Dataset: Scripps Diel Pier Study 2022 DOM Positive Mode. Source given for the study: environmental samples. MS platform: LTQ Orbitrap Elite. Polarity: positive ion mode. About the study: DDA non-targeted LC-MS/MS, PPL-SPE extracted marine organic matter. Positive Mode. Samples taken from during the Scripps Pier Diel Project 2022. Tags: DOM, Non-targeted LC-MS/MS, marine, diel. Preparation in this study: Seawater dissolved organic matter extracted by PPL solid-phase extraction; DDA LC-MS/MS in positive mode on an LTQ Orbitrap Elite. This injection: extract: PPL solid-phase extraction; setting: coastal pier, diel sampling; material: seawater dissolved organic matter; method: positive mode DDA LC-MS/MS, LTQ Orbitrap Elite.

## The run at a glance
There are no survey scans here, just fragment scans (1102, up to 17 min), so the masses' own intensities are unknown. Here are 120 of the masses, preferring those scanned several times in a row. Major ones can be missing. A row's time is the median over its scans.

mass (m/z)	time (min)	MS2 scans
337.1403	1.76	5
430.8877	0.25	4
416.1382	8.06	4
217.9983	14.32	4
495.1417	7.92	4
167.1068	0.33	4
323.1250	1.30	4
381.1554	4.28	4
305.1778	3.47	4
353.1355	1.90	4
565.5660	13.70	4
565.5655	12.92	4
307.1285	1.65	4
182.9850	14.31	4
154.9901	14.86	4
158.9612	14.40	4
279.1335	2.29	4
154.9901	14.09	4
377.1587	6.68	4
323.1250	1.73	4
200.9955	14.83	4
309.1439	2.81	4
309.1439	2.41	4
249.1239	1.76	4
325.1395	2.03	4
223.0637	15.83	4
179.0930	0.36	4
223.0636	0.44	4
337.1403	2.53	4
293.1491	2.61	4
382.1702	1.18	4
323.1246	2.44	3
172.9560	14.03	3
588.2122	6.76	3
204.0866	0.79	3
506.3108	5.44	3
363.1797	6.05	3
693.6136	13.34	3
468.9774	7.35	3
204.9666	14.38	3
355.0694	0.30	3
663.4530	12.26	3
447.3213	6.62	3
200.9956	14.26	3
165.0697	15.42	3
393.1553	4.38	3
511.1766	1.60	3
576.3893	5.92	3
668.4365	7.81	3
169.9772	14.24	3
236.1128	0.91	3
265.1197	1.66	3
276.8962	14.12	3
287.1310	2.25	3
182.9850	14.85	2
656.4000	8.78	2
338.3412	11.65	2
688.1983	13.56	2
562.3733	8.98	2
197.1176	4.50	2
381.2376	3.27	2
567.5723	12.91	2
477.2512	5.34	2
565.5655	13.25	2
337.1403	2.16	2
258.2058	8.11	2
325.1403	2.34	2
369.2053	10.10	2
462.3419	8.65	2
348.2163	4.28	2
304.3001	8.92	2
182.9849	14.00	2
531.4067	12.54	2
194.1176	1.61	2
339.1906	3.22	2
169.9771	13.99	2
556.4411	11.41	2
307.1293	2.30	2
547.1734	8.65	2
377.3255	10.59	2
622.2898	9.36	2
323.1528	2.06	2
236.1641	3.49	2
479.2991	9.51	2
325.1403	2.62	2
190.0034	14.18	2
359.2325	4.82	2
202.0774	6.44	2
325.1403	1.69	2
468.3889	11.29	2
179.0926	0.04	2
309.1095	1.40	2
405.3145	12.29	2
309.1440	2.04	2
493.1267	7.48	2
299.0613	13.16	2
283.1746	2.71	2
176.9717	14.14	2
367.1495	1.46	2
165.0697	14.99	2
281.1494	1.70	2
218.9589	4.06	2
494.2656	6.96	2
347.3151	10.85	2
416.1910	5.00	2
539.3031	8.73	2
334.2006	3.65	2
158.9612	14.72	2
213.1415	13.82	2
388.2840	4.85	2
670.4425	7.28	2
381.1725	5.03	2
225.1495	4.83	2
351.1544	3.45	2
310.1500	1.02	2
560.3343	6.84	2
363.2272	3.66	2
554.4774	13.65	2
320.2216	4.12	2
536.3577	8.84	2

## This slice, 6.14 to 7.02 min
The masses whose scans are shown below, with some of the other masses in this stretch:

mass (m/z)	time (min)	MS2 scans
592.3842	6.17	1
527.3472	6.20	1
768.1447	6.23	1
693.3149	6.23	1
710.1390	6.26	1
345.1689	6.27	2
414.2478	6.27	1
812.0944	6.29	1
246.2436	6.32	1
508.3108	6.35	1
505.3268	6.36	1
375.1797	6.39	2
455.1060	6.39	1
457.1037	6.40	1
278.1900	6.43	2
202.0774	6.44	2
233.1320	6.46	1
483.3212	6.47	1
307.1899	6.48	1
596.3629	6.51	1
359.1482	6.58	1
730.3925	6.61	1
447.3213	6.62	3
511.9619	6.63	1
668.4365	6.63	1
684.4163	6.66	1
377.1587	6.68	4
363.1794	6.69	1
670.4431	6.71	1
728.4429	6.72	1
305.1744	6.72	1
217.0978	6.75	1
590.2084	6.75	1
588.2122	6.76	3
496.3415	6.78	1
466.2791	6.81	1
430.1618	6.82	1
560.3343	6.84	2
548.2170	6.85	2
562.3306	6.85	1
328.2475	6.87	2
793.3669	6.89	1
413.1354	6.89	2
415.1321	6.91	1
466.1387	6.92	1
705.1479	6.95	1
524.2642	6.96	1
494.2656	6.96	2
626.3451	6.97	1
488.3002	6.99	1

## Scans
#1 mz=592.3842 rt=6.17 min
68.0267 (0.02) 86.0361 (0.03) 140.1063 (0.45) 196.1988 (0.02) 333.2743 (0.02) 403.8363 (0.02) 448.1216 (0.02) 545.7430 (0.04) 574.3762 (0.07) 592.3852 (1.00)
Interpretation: Ion formula probably C33H54NO8+. A better scan would help confirm this. Estimated probability 0.89.
Peak formulas, by exact mass: 592.3852 C33H54NO8+ precursor; 140.1063 C8H14NO+

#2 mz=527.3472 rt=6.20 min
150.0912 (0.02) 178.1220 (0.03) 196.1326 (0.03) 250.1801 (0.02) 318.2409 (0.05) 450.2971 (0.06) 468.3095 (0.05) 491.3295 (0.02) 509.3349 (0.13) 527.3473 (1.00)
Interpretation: The ion is C31H47N2O5+. Estimated probability 0.99.
Peak formulas, by exact mass: 527.3473 C31H47N2O5+ precursor; 509.3349 C31H45N2O4+ (loss of H2O); 468.3095 C29H42NO4+ (loss of C2H5NO); 318.2409 C20H32NO2+; 196.1326 C11H18NO2+; 178.1220 C11H16NO+; 150.0912 C9H12NO+

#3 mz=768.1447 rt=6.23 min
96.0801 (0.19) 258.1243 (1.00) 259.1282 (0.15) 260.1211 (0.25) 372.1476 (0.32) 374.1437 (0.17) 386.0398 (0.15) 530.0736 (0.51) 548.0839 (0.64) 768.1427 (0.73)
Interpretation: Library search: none. No formula scored well. Small ions: 96.0801 C6H10N+.

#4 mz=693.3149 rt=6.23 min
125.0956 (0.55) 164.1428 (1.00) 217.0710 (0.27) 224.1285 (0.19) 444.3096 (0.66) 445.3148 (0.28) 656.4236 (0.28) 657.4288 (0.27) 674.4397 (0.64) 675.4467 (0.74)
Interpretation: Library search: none. No formula scored well. Small ions: 164.1428 C11H18N+, 125.0956 C8H13O+.

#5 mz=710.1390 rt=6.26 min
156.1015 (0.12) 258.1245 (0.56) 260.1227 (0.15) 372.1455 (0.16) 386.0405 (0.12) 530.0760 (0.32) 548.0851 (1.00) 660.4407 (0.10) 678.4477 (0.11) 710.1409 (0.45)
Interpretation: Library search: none. No formula scored well. Mass differences fit C6H10O5 to 548.0851. Small ions: 156.1015 C8H14NO2+.

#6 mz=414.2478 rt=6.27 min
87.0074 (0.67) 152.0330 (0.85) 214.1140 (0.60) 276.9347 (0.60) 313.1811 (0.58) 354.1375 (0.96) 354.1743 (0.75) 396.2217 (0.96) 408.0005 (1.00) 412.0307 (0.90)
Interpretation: Ion formula probably C21H36NO7+. A better scan would help confirm this.

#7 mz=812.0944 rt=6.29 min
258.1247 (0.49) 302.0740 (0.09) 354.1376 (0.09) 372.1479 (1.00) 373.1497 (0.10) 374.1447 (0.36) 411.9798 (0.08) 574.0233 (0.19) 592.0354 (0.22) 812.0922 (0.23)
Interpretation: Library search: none. No formula scored well.

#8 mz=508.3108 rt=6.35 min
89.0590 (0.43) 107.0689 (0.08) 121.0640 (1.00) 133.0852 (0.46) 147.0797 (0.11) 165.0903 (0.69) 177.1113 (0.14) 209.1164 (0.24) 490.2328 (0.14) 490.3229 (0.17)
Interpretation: Likely OCCOCCOCCOCCOCCOCCOCCOCCOCCOc1ccccc1 (C24H42O10, [M+NH4]+). Estimated probability 0.72. Class: Phenol ethers.
Structure candidates for C24H42O10 [M+NH4]+, most likely first: OCCOCCOCCOCCOCCOCCOCCOCCOCCOc1ccccc1 (0.72); not listed (0.28)
Peak formulas, by exact mass: 209.1164 C12H17O3+ from *CCOCCOCCOc1ccccc1; 177.1113 C8H17O4+ from *CCOCCOCCOCCO; 165.0903 C10H13O2+ from *CCOCCOc1ccccc1; 147.0797 C10H11O+; 133.0852 C6H13O3+ from *CCOCCOCCO; 121.0640 C8H9O+ from *CCOc1ccccc1; 107.0689 C4H11O3+ from *OCCOCCO; 89.0590 C4H9O2+ from *CCOCCO

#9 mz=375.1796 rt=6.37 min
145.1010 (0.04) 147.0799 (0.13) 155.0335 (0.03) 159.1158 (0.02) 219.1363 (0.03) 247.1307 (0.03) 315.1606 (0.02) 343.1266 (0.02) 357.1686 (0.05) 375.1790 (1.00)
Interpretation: Ion C21H27O6+, likely [M+H]+ of C21H26O6; structure open. Estimated probability 0.92.
Peak formulas, by exact mass: 375.1790 C21H27O6+ precursor; 357.1686 C21H25O5+ (loss of H2O); 219.1363 C14H19O2+; 159.1158 C12H15+; 155.0335 C7H7O4+; 147.0799 C10H11O+; 145.1010 C11H13+

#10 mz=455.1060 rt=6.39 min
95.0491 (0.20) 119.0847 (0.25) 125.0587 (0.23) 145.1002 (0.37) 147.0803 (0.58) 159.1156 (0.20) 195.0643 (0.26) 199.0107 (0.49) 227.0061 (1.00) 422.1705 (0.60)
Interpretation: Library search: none. No formula scored well. Small ions: 145.1002 C11H13+, 119.0847 C9H11+, 95.0491 C6H7O+.

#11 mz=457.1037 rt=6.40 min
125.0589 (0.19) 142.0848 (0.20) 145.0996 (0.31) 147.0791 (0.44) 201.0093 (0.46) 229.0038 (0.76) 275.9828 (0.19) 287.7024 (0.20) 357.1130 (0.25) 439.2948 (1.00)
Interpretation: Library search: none. No formula scored well. Small ions: 125.0589 C7H9O2+.

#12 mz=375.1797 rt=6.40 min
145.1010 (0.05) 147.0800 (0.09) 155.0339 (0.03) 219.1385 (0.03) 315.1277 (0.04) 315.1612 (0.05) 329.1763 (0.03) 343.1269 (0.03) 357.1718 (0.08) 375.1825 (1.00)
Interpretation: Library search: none. No formula scored well. Small ions: 145.1010 C11H13+.

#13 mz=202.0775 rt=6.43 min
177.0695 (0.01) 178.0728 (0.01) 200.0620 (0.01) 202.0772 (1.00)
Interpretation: Likely calcium adduct ion: CaC10H14N2+. Estimated probability 0.77.

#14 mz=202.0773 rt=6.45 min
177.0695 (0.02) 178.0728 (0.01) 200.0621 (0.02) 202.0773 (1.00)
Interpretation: Likely calcium adduct ion: CaC10H14N2+. Estimated probability 0.77.

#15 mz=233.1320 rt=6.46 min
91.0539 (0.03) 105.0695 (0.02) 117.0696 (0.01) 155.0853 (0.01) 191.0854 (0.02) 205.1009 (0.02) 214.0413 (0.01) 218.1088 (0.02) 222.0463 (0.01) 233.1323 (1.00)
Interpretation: The ion is C18H17+. Estimated probability 1.00.
Structure candidates, most likely first: C=CC=C1c2ccccc2CCc2ccccc21 as [M+H]+ (0.11); OCCC=C1c2ccccc2CCc2ccccc21 as [M+H-H2O]+ (0.03); not listed (0.86)
Peak formulas, by exact mass: 233.1323 C18H17+ precursor; 218.1088 C17H14+•; 205.1009 C16H13+ (loss of C2H4); 191.0854 C15H11+ (loss of C3H6); 155.0853 C12H11+ (loss of C6H6); 117.0696 C9H9+; 105.0695 C8H9+; 91.0539 C7H7+

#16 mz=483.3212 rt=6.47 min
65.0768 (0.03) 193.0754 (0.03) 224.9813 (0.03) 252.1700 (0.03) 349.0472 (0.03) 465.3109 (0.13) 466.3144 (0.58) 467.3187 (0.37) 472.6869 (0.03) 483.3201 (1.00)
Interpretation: Ion formula probably C29H43N2O4+.

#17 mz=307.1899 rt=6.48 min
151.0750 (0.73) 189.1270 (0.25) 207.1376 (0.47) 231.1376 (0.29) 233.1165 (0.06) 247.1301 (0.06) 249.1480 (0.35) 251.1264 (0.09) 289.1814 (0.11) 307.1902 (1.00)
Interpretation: The ion is C18H27O4+. Estimated probability 0.98.
Peak formulas, by exact mass: 307.1902 C18H27O4+ precursor; 251.1264 C14H19O4+ (loss of C4H8); 249.1480 C15H21O3+ (loss of C3H6O); 233.1165 C14H17O3+ (loss of C4H10O); 231.1376 C15H19O2+ (loss of C3H8O2); 207.1376 C13H19O2+; 189.1270 C13H17O+; 151.0750 C9H11O2+

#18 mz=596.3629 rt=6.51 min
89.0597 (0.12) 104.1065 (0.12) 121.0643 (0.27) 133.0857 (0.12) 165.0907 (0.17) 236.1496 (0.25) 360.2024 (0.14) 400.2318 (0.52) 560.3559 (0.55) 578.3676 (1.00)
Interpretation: The ion is C28H54NO12+. A better scan would help confirm this.

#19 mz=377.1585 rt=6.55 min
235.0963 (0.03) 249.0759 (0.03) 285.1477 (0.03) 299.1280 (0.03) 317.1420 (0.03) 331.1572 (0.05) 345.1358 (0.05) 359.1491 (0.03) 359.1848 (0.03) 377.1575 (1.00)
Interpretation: Ion C20H25O7+, likely [M+H]+ of C20H24O7; structure open.

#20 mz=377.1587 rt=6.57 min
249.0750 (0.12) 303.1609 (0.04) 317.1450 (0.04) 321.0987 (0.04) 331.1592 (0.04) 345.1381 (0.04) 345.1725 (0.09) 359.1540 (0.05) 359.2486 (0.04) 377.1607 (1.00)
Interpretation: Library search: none. No formula scored well.

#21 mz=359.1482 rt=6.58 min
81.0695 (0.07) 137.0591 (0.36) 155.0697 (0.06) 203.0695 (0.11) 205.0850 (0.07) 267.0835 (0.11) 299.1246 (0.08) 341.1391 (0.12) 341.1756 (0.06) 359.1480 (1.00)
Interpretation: Ion formula probably C20H23O6+. A better scan would help confirm this.

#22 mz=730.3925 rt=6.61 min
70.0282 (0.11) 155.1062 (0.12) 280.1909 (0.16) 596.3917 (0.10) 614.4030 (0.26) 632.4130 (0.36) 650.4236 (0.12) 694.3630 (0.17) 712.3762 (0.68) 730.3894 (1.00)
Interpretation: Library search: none. No formula scored well. Mass differences fit HPO3 to 650.4236, H3PO4 to 632.4130. Small ions: 155.1062 C9H15O2+, 70.0282 C3H4NO+.

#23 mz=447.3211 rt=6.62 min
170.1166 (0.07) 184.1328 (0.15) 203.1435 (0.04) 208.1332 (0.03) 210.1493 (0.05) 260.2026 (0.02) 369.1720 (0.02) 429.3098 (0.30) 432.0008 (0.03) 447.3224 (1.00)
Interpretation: Ion formula probably C26H43N2O4+. A better scan would help confirm this. Estimated probability 0.79.
Structure candidates for C26H42N2O4 [M+H]+, most likely first: CC1(C)C2CCC1(C(=O)NC1CCCCC1NC(=O)C13CCC(CC1O)C3(C)C)C(O)C2 (0.10); not listed (0.90)
Peak formulas, by exact mass: 447.3224 C26H43N2O4+ precursor; 429.3098 C26H41N2O3+ (loss of H2O); 208.1332 C12H18NO2+; 184.1328 C10H18NO2+; 170.1166 C9H16NO2+

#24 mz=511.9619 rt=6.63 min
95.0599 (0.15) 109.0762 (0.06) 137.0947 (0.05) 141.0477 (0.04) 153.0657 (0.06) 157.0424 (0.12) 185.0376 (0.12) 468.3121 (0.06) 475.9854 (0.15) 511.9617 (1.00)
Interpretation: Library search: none. No formula scored well. Small ions: 153.0657 C7H9N2O2+, 95.0599 C5H7N2+.

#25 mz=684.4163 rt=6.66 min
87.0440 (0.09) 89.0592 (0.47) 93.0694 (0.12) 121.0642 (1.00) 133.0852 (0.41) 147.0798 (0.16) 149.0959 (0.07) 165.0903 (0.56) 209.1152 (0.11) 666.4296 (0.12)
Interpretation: [M+NH4]+ of C32H58O14; best candidate, uncertain: OCCOCCOCCOCCOCCOCCOCCOCCOCCOCCOCCOCCOCCOc1ccccc1. Estimated probability 0.58. Class: Phenol ethers.
Structure candidates for C32H58O14 [M+NH4]+, most likely first: OCCOCCOCCOCCOCCOCCOCCOCCOCCOCCOCCOCCOCCOc1ccccc1 (0.58); not listed (0.42)
Peak formulas, by exact mass: 165.0903 C10H13O2+; 149.0959 C10H13O+; 147.0798 C10H11O+; 133.0852 C6H13O3+; 121.0642 C8H9O+; 93.0694 C7H9+; 89.0592 C4H9O2+; 87.0440 C4H7O2+

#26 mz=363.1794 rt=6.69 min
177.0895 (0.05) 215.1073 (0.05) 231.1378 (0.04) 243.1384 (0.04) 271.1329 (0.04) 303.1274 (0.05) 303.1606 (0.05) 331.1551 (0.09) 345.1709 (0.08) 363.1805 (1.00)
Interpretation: Ion C20H27O6+, likely [M+H]+ of C20H26O6; structure open.

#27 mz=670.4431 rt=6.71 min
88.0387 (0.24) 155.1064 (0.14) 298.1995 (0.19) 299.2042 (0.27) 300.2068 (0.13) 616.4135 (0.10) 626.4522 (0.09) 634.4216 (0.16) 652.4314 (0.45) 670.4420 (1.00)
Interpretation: Ion formula probably C36H62NO10+. The selected precursor is its M+2 isotope peak.

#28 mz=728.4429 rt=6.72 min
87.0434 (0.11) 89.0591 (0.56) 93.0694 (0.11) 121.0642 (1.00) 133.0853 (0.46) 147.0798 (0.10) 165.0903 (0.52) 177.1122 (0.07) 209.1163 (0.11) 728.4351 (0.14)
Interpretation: [M+NH4]+ of C34H62O15; best candidate, uncertain: OCCOCCOCCOCCOCCOCCOCCOCCOCCOCCOCCOCCOCCOCCOc1ccccc1. Estimated probability 0.63. Class: Phenol ethers.
Structure candidates for C34H62O15 [M+NH4]+, most likely first: OCCOCCOCCOCCOCCOCCOCCOCCOCCOCCOCCOCCOCCOCCOc1ccccc1 (0.63); not listed (0.37)
Peak formulas, by exact mass: 728.4351 C34H66NO15+ precursor; 209.1163 C12H17O3+; 177.1122 C8H17O4+; 165.0903 C10H13O2+; 147.0798 C10H11O+; 133.0853 C6H13O3+; 121.0642 C8H9O+; 93.0694 C7H9+; 89.0591 C4H9O2+; 87.0434 C4H7O2+

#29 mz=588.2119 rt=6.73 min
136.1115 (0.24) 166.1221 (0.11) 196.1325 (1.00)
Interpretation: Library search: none. Ranked ion formulas (unconfirmed): C22H38NO17+, score 0.82. Assuming C22H38NO17+: assigned product ions: 196.1325 C11H18NO2+, 166.1221 C10H16NO+, 136.1115 C9H14N+.

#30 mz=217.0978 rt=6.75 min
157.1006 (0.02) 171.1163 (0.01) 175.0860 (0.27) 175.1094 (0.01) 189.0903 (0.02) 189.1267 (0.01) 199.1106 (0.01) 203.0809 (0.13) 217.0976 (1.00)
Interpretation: Ion C12H13N2O2+, likely [M+H]+ of C12H12N2O2; structure open. Estimated probability 0.95. Class: Diazanaphthalenes.
Peak formulas, by exact mass: 217.0976 C12H13N2O2+ precursor; 203.0809 C11H11N2O2+ (loss of CH2); 175.0860 C10H11N2O+ (loss of C2H2O)

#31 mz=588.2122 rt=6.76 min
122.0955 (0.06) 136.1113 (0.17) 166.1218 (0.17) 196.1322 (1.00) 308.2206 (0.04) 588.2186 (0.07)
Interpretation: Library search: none. Ranked ion formulas (unconfirmed): C22H38NO17+, score 0.89. Assuming C22H38NO17+: assigned ions: 196.1322 C11H18NO2+, 166.1218 C10H16NO+, 136.1113 C9H14N+, 122.0955 C8H12N+.

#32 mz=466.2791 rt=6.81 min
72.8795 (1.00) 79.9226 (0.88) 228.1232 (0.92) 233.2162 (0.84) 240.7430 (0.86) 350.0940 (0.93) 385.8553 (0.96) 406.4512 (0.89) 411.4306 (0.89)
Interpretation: Ion formula probably C25H40NO7+. A better scan would help confirm this.

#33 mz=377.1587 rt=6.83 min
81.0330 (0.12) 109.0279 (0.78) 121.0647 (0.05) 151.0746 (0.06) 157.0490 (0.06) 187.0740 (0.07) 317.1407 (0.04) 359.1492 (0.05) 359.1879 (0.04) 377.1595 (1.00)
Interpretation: The ion is C20H25O7+. Estimated probability 1.00.
Peak formulas, by exact mass: 377.1595 C20H25O7+ precursor; 187.0740 C12H11O2+; 157.0490 C7H9O4+; 151.0746 C9H11O2+; 121.0647 C8H9O+; 109.0279 C6H5O2+; 81.0330 C5H5O+

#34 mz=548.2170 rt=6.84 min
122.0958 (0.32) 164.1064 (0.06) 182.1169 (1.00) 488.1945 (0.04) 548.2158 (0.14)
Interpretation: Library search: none. Ranked ion formulas (unconfirmed): C20H38NO16+, score 0.79; C33H30N3O5+, score 0.21. Assuming C20H38NO16+: fragments: 488.1945 C18H34NO14+, 182.1169 C10H16NO2+, 164.1064 C10H14NO+, 122.0958 C8H12N+.

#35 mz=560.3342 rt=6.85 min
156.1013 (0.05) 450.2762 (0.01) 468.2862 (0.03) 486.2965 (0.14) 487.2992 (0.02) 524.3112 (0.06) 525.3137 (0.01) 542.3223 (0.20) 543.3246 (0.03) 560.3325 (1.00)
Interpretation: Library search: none. Ranked ion formulas (unconfirmed): C28H51NO8P+, score 0.88; C33H47NNaO5+, score 0.12. Top candidate: [M+H]+ of C28H50NO8P. Assuming C28H51NO8P+: fragment formulas: 542.3223 C28H49NO7P+, 524.3112 C28H47NO6P+, 486.2965 C25H45NO6P+, 468.2862 C25H43NO5P+, 450.2762 C25H41NO4P+, 156.1013 C8H14NO2+. Mass differences fit H2O to 542.3223, 2 H2O to 524.3112.

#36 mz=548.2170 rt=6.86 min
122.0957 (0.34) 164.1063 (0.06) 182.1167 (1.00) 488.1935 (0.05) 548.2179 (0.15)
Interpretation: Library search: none. Ranked ion formulas (unconfirmed): C33H30N3O5+, score 0.47; C24H40NO9P2+, score 0.36. Small ions: 164.1063 C10H14NO+, 122.0957 C8H12N+.

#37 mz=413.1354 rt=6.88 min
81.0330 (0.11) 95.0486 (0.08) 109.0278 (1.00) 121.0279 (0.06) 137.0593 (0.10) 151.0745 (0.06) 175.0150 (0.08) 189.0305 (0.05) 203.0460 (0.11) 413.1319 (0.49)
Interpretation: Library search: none. No formula scored well. Small ions: 137.0593 C8H9O2+, 109.0278 C6H5O2+, 95.0486 C6H7O+, 81.0330 C5H5O+.

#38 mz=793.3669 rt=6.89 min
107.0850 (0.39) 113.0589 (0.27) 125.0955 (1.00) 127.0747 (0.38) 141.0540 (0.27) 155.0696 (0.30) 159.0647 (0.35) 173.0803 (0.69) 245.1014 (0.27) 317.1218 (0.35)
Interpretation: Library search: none. No formula scored well. Small ions: 173.0803 C8H13O4+, 159.0647 C7H11O4+, 155.0696 C8H11O3+, 141.0540 C7H9O3+, 127.0747 C7H11O2+, 125.0955 C8H13O+, 113.0589 C6H9O2+, 107.0850 C8H11+.

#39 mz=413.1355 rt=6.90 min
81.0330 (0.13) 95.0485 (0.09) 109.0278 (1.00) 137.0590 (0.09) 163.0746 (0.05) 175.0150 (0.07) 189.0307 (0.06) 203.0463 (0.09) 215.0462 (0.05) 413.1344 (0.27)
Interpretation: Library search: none. Ranked ion formulas (unconfirmed): C19H26O8P+, score 0.69; C20H26ClO7+, score 0.15; C24H22NaO5+, score 0.13. Top candidate: [M+H]+ of C19H25O8P. Assuming C19H26O8P+: fragment formulas: 215.0462 C9H12O4P+, 203.0463 C8H12O4P+, 189.0307 C7H10O4P+, 175.0150 C6H8O4P+, 163.0746 C10H11O2+, 137.0590 C8H9O2+, 109.0278 C6H5O2+, 95.0485 C6H7O+, 81.0330 C5H5O+.

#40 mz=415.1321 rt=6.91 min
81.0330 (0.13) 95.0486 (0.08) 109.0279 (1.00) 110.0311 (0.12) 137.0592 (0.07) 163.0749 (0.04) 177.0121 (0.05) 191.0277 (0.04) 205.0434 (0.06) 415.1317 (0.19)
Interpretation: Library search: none. No formula scored well. Small ions: 137.0592 C8H9O2+, 109.0279 C6H5O2+, 95.0486 C6H7O+, 81.0330 C5H5O+.

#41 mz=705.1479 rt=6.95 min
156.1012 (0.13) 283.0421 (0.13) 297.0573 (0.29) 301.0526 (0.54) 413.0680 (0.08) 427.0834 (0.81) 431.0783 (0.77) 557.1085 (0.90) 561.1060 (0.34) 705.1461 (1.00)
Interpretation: Ion formula probably C26H34NaO21+. Estimated probability 0.66.
Peak formulas, by exact mass: 705.1461 C26H34NaO21+ precursor; 561.1060 C22H25O17+; 557.1085 C21H26NaO16+; 431.0783 C15H20NaO13+; 427.0834 C16H20NaO12+; 413.0680 C15H18NaO12+; 301.0526 C10H14NaO9+; 297.0573 C11H14NaO8+; 283.0421 C10H12NaO8+

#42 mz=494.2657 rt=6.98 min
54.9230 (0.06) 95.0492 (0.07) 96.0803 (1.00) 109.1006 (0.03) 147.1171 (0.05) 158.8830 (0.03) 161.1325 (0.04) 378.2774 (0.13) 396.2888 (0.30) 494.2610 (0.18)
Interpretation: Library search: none. No formula scored well. Mass differences fit H3PO4 to 396.2888. Small ions: 96.0803 C6H10N+, 95.0492 C6H7O+.

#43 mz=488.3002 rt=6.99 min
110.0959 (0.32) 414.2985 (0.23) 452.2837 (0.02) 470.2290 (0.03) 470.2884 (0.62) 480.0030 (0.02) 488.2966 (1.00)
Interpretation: The ion is C28H42NO6+. Estimated probability 0.98.
Peak formulas, by exact mass: 488.2966 C28H42NO6+ precursor; 470.2884 C28H40NO5+ (loss of H2O); 414.2985 C26H40NO3+ (loss of C2H2O3); 110.0959 C7H12N+

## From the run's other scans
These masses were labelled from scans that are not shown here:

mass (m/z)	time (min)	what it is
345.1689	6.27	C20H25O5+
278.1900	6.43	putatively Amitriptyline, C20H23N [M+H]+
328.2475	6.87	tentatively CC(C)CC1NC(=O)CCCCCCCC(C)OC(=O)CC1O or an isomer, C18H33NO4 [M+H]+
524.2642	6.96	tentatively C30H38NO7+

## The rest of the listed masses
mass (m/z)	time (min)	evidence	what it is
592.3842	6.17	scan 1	tentatively C33H54NO8+
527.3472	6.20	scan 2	C31H47N2O5+
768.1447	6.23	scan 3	no label
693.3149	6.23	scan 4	no label
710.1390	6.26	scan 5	no label
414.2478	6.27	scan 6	tentatively C21H36NO7+
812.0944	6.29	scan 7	no label
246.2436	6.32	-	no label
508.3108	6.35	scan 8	likely OCCOCCOCCOCCOCCOCCOCCOCCOCCOc1ccccc1, C24H42O10 [M+NH4]+, usually a lab contaminant
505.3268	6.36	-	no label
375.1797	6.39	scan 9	probably C21H26O6 [M+H]+
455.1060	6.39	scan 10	no label
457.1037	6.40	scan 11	no label
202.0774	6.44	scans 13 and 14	probably a calcium adduct ion
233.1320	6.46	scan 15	C18H17+
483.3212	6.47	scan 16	tentatively C29H43N2O4+
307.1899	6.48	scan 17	C18H27O4+
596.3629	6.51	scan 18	probably C28H54NO12+
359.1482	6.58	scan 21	tentatively C20H23O6+
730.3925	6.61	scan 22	no label
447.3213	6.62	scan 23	tentatively C26H43N2O4+
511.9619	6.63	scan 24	no label
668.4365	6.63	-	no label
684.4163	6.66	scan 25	tentatively OCCOCCOCCOCCOCCOCCOCCOCCOCCOCCOCCOCCOCCOc1ccccc1, C32H58O14 [M+NH4]+, usually a lab contaminant
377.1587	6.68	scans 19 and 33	probably C20H24O7 [M+H]+
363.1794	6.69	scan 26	probably C20H26O6 [M+H]+
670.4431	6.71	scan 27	perhaps an isotope peak of C36H62NO10+
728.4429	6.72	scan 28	tentatively OCCOCCOCCOCCOCCOCCOCCOCCOCCOCCOCCOCCOCCOCCOc1ccccc1, C34H62O15 [M+NH4]+, usually a lab contaminant
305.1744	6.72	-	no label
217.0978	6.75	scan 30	probably C12H12N2O2 [M+H]+
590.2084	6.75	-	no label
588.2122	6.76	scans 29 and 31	no label
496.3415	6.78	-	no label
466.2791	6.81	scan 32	tentatively C25H40NO7+
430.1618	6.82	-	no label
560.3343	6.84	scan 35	no label
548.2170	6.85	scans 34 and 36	no label
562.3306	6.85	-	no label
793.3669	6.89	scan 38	no label
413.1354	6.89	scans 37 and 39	no label
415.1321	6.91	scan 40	no label
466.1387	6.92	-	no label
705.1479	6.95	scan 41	tentatively C26H34NaO21+
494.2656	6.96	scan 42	no label
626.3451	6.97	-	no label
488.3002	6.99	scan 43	C28H42NO6+